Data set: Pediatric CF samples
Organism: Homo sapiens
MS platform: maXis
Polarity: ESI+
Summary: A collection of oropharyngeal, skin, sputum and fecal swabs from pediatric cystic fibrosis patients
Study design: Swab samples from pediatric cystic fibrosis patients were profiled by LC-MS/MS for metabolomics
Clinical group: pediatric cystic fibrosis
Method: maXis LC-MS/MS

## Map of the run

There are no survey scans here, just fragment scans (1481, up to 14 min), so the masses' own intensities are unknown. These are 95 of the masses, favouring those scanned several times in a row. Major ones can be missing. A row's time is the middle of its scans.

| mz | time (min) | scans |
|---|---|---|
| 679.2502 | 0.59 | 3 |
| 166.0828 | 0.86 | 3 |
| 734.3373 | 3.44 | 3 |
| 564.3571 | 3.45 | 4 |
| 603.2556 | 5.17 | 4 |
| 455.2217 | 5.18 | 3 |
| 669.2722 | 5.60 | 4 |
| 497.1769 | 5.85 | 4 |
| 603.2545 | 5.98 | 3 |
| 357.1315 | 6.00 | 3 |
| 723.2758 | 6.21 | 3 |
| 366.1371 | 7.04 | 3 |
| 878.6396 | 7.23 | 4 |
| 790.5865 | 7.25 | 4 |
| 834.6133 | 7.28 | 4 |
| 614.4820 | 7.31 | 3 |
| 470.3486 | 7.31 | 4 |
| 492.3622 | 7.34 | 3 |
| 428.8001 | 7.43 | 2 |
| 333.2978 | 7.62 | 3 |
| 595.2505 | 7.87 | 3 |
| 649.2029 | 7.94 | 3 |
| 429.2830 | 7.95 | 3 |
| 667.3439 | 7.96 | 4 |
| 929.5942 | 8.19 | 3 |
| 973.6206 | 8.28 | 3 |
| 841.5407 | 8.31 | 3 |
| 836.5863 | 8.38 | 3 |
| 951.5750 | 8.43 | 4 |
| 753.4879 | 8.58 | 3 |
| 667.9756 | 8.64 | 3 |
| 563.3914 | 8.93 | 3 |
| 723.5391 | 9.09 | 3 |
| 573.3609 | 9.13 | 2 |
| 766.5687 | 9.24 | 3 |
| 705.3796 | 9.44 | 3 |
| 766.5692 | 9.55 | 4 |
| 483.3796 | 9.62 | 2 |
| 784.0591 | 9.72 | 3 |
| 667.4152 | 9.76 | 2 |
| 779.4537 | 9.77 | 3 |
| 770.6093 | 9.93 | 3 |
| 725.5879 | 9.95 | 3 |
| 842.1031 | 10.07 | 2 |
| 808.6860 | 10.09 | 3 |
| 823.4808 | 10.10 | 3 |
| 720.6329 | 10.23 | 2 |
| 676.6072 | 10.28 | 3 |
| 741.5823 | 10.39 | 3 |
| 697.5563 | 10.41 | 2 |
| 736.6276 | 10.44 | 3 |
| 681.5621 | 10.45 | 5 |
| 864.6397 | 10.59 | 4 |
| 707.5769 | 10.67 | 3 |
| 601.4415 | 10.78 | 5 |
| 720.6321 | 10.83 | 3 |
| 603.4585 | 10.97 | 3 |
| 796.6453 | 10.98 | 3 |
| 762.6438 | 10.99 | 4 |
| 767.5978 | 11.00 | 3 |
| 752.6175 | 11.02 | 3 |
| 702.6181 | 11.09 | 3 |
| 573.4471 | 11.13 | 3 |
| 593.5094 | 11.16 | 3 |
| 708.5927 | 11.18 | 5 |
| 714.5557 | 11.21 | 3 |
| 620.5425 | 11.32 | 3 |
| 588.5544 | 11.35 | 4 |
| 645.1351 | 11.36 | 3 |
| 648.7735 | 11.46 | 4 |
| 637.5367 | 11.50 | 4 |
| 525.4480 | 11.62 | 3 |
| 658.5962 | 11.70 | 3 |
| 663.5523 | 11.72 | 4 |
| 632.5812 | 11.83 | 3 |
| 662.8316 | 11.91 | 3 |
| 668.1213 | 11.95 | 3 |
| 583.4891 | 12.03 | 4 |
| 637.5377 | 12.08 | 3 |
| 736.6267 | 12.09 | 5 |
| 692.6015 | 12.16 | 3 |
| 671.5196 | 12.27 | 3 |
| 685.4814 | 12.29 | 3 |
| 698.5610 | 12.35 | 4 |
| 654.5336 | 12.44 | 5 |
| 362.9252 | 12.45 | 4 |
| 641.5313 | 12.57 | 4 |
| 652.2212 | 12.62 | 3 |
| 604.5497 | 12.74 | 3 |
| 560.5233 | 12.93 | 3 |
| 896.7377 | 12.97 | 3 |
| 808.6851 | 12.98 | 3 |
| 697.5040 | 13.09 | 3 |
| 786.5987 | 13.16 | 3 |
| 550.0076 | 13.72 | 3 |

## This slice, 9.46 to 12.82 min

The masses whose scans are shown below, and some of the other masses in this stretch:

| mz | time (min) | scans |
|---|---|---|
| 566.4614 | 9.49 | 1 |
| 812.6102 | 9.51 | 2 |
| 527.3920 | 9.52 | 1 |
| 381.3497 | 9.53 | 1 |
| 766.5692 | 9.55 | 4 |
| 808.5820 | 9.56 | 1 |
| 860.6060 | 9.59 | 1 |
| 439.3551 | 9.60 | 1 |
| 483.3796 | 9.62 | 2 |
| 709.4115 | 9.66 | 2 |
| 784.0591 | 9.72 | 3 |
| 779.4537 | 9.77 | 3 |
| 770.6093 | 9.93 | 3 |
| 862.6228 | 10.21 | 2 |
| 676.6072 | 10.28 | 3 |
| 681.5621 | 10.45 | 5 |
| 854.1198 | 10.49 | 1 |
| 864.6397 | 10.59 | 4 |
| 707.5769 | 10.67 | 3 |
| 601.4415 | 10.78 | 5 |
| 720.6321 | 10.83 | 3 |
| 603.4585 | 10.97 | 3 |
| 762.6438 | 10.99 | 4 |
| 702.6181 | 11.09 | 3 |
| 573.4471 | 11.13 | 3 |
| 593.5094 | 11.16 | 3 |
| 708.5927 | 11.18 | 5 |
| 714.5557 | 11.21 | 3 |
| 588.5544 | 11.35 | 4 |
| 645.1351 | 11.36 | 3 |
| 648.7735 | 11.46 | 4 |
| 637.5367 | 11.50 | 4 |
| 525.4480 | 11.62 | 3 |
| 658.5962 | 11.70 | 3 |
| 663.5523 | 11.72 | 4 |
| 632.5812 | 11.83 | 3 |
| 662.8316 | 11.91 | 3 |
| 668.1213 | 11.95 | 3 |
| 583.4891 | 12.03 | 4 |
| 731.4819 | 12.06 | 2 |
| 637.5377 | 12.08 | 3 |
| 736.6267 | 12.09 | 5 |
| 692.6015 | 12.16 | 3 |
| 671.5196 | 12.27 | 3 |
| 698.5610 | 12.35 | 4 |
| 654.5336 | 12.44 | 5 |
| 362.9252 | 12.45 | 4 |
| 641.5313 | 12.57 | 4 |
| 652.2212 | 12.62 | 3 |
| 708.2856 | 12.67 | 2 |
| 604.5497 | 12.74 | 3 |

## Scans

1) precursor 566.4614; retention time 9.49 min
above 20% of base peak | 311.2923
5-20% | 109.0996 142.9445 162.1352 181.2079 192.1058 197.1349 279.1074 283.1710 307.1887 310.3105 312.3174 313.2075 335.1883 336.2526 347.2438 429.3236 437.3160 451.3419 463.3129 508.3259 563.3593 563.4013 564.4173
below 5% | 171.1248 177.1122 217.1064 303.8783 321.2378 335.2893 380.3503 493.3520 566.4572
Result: Best ion formula, uncertain: C30H64NO8+. (p = 0.60).
Structure candidates for C30H60O8 [M+NH4]+, most likely first: CCCCCCCCCCCCCCCCCC(=O)OCCOCCOCCOCCOCCOCCO (19%) | something else (81%)
Peaks: 217.1064: C10H17O5+ | 307.1887: C18H27O4+ | 310.3105: C20H40NO+ | 311.2923: C20H39O2+ | 566.4572: C30H64NO8+ precursor

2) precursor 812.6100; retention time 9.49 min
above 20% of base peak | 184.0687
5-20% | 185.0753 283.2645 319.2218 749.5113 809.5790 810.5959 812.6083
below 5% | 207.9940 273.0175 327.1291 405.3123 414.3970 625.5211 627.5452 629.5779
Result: Best ion formula, uncertain: C46H87NO8P+. Some main peaks are unassigned, so the spectrum may be mixed.

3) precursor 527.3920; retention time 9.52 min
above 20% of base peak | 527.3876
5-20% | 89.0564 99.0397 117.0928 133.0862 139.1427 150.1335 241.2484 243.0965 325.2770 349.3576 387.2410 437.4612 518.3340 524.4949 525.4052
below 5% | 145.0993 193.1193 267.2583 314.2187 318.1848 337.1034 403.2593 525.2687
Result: Best ion formula, uncertain: C28H56NaO7+. This ion alone may not settle the call.

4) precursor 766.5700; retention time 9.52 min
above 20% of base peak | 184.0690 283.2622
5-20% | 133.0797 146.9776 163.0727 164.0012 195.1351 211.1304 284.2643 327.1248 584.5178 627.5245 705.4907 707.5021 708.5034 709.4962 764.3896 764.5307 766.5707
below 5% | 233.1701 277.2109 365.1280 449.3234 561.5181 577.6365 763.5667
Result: Best ion formula, uncertain: C44H81NO7P+.

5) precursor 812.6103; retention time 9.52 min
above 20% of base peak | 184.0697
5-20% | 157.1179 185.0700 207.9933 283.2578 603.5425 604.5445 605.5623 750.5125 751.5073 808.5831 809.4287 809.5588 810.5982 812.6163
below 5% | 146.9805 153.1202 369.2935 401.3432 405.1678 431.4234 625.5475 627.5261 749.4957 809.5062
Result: Best ion formula, uncertain: C44H88NNaO8P+. (p = 0.58).
Peaks: 146.9805: C2H5NaO4P+ | 431.4234: C30H55O+ | 604.5445: C42H70NO+ | 812.6163: C44H88NNaO8P+ precursor

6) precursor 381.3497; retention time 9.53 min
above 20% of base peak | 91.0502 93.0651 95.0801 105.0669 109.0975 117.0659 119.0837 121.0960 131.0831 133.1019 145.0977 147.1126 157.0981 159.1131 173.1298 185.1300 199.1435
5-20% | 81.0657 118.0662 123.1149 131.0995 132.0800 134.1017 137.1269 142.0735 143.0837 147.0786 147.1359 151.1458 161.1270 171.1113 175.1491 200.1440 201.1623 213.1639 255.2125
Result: Best ion formula, uncertain: C28H45+. This scan alone may not settle the call. Some main peaks are unassigned, so the spectrum may be mixed.

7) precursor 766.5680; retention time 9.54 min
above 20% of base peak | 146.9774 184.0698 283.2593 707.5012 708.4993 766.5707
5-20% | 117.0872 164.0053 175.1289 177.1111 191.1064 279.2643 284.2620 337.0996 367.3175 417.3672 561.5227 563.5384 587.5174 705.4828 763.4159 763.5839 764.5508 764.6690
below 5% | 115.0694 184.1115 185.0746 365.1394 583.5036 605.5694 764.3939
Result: Best ion formula, uncertain: C42H82NNaO7P+. This scan alone may not settle the call.

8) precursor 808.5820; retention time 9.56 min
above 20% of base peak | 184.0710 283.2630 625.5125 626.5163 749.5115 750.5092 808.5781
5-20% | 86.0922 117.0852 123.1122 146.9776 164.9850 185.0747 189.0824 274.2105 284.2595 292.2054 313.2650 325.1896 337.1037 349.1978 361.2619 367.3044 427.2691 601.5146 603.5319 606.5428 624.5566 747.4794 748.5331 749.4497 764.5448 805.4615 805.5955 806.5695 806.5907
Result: Best ion formula, uncertain: C44H84NNaO8P+. (p = 0.61).
Peaks: 283.2630: C18H35O2+ | 292.2054: C21H26N+ | 325.1896: C16H31NaO3P+ | 349.1978: C18H30NaO5+ | 808.5781: C44H84NNaO8P+ precursor

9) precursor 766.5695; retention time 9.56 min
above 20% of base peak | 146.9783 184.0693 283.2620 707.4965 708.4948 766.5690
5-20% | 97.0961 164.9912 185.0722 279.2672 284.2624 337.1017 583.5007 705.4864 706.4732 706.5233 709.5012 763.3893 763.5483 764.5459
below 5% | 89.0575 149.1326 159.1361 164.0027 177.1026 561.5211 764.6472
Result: Best ion formula, uncertain: C42H82NNaO7P+. (p = 0.75). Likely class: Glycerophospholipids.
Peaks: 149.1326: C11H17+ | 164.9912: C2H7NaO5P+ | 279.2672: C19H35O+ | 283.2620: C18H35O2+ | 707.4965: C39H73NaO7P+ | 708.4948: C38H72NNaO7P+ | 766.5690: C42H82NNaO7P+ precursor

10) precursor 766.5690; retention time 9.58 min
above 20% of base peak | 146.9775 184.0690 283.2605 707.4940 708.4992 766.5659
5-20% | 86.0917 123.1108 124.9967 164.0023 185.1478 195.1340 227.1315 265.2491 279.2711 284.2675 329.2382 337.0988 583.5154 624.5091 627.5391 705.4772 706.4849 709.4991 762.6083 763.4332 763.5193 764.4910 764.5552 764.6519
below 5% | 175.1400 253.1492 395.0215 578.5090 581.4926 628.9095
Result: Best ion formula, uncertain: C42H82NNaO7P+. This scan alone may not settle the call.

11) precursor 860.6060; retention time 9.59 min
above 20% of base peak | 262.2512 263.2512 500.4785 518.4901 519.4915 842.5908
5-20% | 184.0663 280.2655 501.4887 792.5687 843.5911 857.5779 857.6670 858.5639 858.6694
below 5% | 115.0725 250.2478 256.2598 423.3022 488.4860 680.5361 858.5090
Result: Likely the lipid Hex2Cer 34:2;O2 (C46H85NO13, [M+H]+). This scan alone may not settle the call. (p = 0.85).
Peaks: 262.2512: C18H32N+ | 423.3022: C32H39+ | 518.4901: C34H64NO2+

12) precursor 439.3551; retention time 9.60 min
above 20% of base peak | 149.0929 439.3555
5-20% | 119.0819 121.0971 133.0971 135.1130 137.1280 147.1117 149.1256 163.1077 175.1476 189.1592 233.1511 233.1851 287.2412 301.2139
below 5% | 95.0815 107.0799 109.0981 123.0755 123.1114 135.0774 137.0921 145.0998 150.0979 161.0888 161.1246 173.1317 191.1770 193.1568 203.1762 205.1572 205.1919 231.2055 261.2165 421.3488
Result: The ion is C30H47O2+.

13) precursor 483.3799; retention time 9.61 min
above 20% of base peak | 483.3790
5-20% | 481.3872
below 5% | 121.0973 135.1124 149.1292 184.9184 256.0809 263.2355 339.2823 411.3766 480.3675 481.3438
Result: Best ion formula, uncertain: C30H52NaO3+. This scan alone may not settle the call.

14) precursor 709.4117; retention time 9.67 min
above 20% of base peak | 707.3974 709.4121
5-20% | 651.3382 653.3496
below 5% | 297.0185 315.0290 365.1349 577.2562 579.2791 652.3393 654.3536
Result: Losses from the precursor: C4H8 to 653.3496. Candidate ion formulas, none certain: C36H62NaO12+, score 0.10.

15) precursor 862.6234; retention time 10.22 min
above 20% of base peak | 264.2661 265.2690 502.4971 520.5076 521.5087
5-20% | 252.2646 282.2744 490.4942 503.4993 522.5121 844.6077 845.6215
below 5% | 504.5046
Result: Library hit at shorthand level: Hex2Cer 18:1;O2/16:0 | C46H87NO13 | [M+H]+.
Peaks: 490.4942: C33H64NO+ | 502.4971: C34H64NO+ | 520.5076: C34H66NO2+

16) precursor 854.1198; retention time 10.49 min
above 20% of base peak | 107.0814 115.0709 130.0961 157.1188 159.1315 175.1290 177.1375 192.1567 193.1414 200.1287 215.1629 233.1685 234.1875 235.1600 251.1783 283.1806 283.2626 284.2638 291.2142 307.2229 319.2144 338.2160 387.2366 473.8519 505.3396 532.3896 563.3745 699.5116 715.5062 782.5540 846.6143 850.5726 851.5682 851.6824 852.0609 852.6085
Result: Best ion formula, uncertain: C24H39N7O19P3S+. (p = 0.87).
Peaks: 107.0814: C3H11N2O2+ | 177.1375: C11H17N2+ | 215.1629: C12H23O3+ | 233.1685: C11H25N2OS+ | 234.1875: C12H28NOS+ | 283.2626: C18H35O2+

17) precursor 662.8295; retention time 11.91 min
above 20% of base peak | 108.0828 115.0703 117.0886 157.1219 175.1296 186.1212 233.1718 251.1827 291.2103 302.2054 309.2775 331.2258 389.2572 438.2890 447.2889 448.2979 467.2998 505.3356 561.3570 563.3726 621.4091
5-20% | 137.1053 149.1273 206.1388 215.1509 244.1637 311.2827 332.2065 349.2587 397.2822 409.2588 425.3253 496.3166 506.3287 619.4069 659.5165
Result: Fragments with one fitting formula: 157.1219 C9H17O2+, 149.1273 C6H17N2O2+.

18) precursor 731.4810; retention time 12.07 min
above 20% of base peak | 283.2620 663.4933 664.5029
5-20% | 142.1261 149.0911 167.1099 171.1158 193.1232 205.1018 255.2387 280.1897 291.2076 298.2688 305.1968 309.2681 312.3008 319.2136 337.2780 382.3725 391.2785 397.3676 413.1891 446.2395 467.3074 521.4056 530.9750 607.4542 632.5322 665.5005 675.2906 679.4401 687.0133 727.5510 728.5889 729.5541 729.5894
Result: Fragments with one fitting formula: 171.1158 C13H15+, 149.0911 C5H13N2O3+.

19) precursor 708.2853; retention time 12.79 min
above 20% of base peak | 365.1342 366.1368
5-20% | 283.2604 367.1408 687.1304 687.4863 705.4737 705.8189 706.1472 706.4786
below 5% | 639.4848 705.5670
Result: Best ion formula, uncertain: C40H44NaO10+. The selected precursor is its M+1 isotope peak. (p = 0.58)

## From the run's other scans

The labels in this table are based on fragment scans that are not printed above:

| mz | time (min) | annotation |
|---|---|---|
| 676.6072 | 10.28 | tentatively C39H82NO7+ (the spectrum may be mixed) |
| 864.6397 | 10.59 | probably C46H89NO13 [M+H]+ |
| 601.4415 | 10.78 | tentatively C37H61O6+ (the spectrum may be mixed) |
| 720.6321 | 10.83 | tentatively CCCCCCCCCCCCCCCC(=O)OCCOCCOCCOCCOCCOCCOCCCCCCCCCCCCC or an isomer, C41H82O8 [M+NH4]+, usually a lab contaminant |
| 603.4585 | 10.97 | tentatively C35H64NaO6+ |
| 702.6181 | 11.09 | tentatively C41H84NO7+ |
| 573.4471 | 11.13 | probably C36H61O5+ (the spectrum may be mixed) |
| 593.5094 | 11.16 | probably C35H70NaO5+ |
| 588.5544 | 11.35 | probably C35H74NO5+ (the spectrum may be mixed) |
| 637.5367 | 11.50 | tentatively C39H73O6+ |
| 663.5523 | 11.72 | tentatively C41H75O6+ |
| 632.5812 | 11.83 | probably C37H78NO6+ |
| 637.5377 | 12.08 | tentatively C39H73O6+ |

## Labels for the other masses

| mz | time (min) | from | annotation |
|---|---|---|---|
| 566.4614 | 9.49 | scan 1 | tentatively C30H64NO8+ |
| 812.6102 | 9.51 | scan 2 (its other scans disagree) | tentatively C46H87NO8P+ (the spectrum may be mixed) |
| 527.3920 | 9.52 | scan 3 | tentatively C28H56NaO7+ |
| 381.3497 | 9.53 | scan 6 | tentatively C28H45+ (the spectrum may be mixed) |
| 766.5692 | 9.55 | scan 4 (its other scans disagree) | tentatively C44H81NO7P+ |
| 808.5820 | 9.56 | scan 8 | tentatively C44H84NNaO8P+ |
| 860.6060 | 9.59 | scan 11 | likely Hex2Cer 34:2;O2, C46H85NO13 [M+H]+ |
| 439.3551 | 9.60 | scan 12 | probably C30H47O2+ |
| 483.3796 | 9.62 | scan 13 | tentatively C30H52NaO3+ |
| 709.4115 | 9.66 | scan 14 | unknown |
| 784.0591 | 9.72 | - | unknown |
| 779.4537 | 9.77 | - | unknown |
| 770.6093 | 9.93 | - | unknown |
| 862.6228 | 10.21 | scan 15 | putatively Hex2Cer 18:1;O2/16:0, C46H87NO13 [M+H]+ |
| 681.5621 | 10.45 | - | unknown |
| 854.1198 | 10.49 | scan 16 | tentatively C24H39N7O19P3S+ |
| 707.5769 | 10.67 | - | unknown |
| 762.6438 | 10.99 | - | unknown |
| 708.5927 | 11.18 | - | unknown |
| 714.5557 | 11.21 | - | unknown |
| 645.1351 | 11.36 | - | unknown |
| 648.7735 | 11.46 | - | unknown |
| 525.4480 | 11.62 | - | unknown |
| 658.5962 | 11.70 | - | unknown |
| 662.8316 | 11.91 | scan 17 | unknown |
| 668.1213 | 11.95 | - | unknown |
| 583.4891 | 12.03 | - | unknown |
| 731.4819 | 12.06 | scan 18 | unknown |
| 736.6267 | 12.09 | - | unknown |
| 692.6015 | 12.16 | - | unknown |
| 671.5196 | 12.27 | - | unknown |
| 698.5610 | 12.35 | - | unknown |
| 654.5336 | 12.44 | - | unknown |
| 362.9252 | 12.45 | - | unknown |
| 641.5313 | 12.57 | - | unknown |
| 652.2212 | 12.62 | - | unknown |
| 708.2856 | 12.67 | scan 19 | perhaps an isotope peak of C40H44NaO10+ |
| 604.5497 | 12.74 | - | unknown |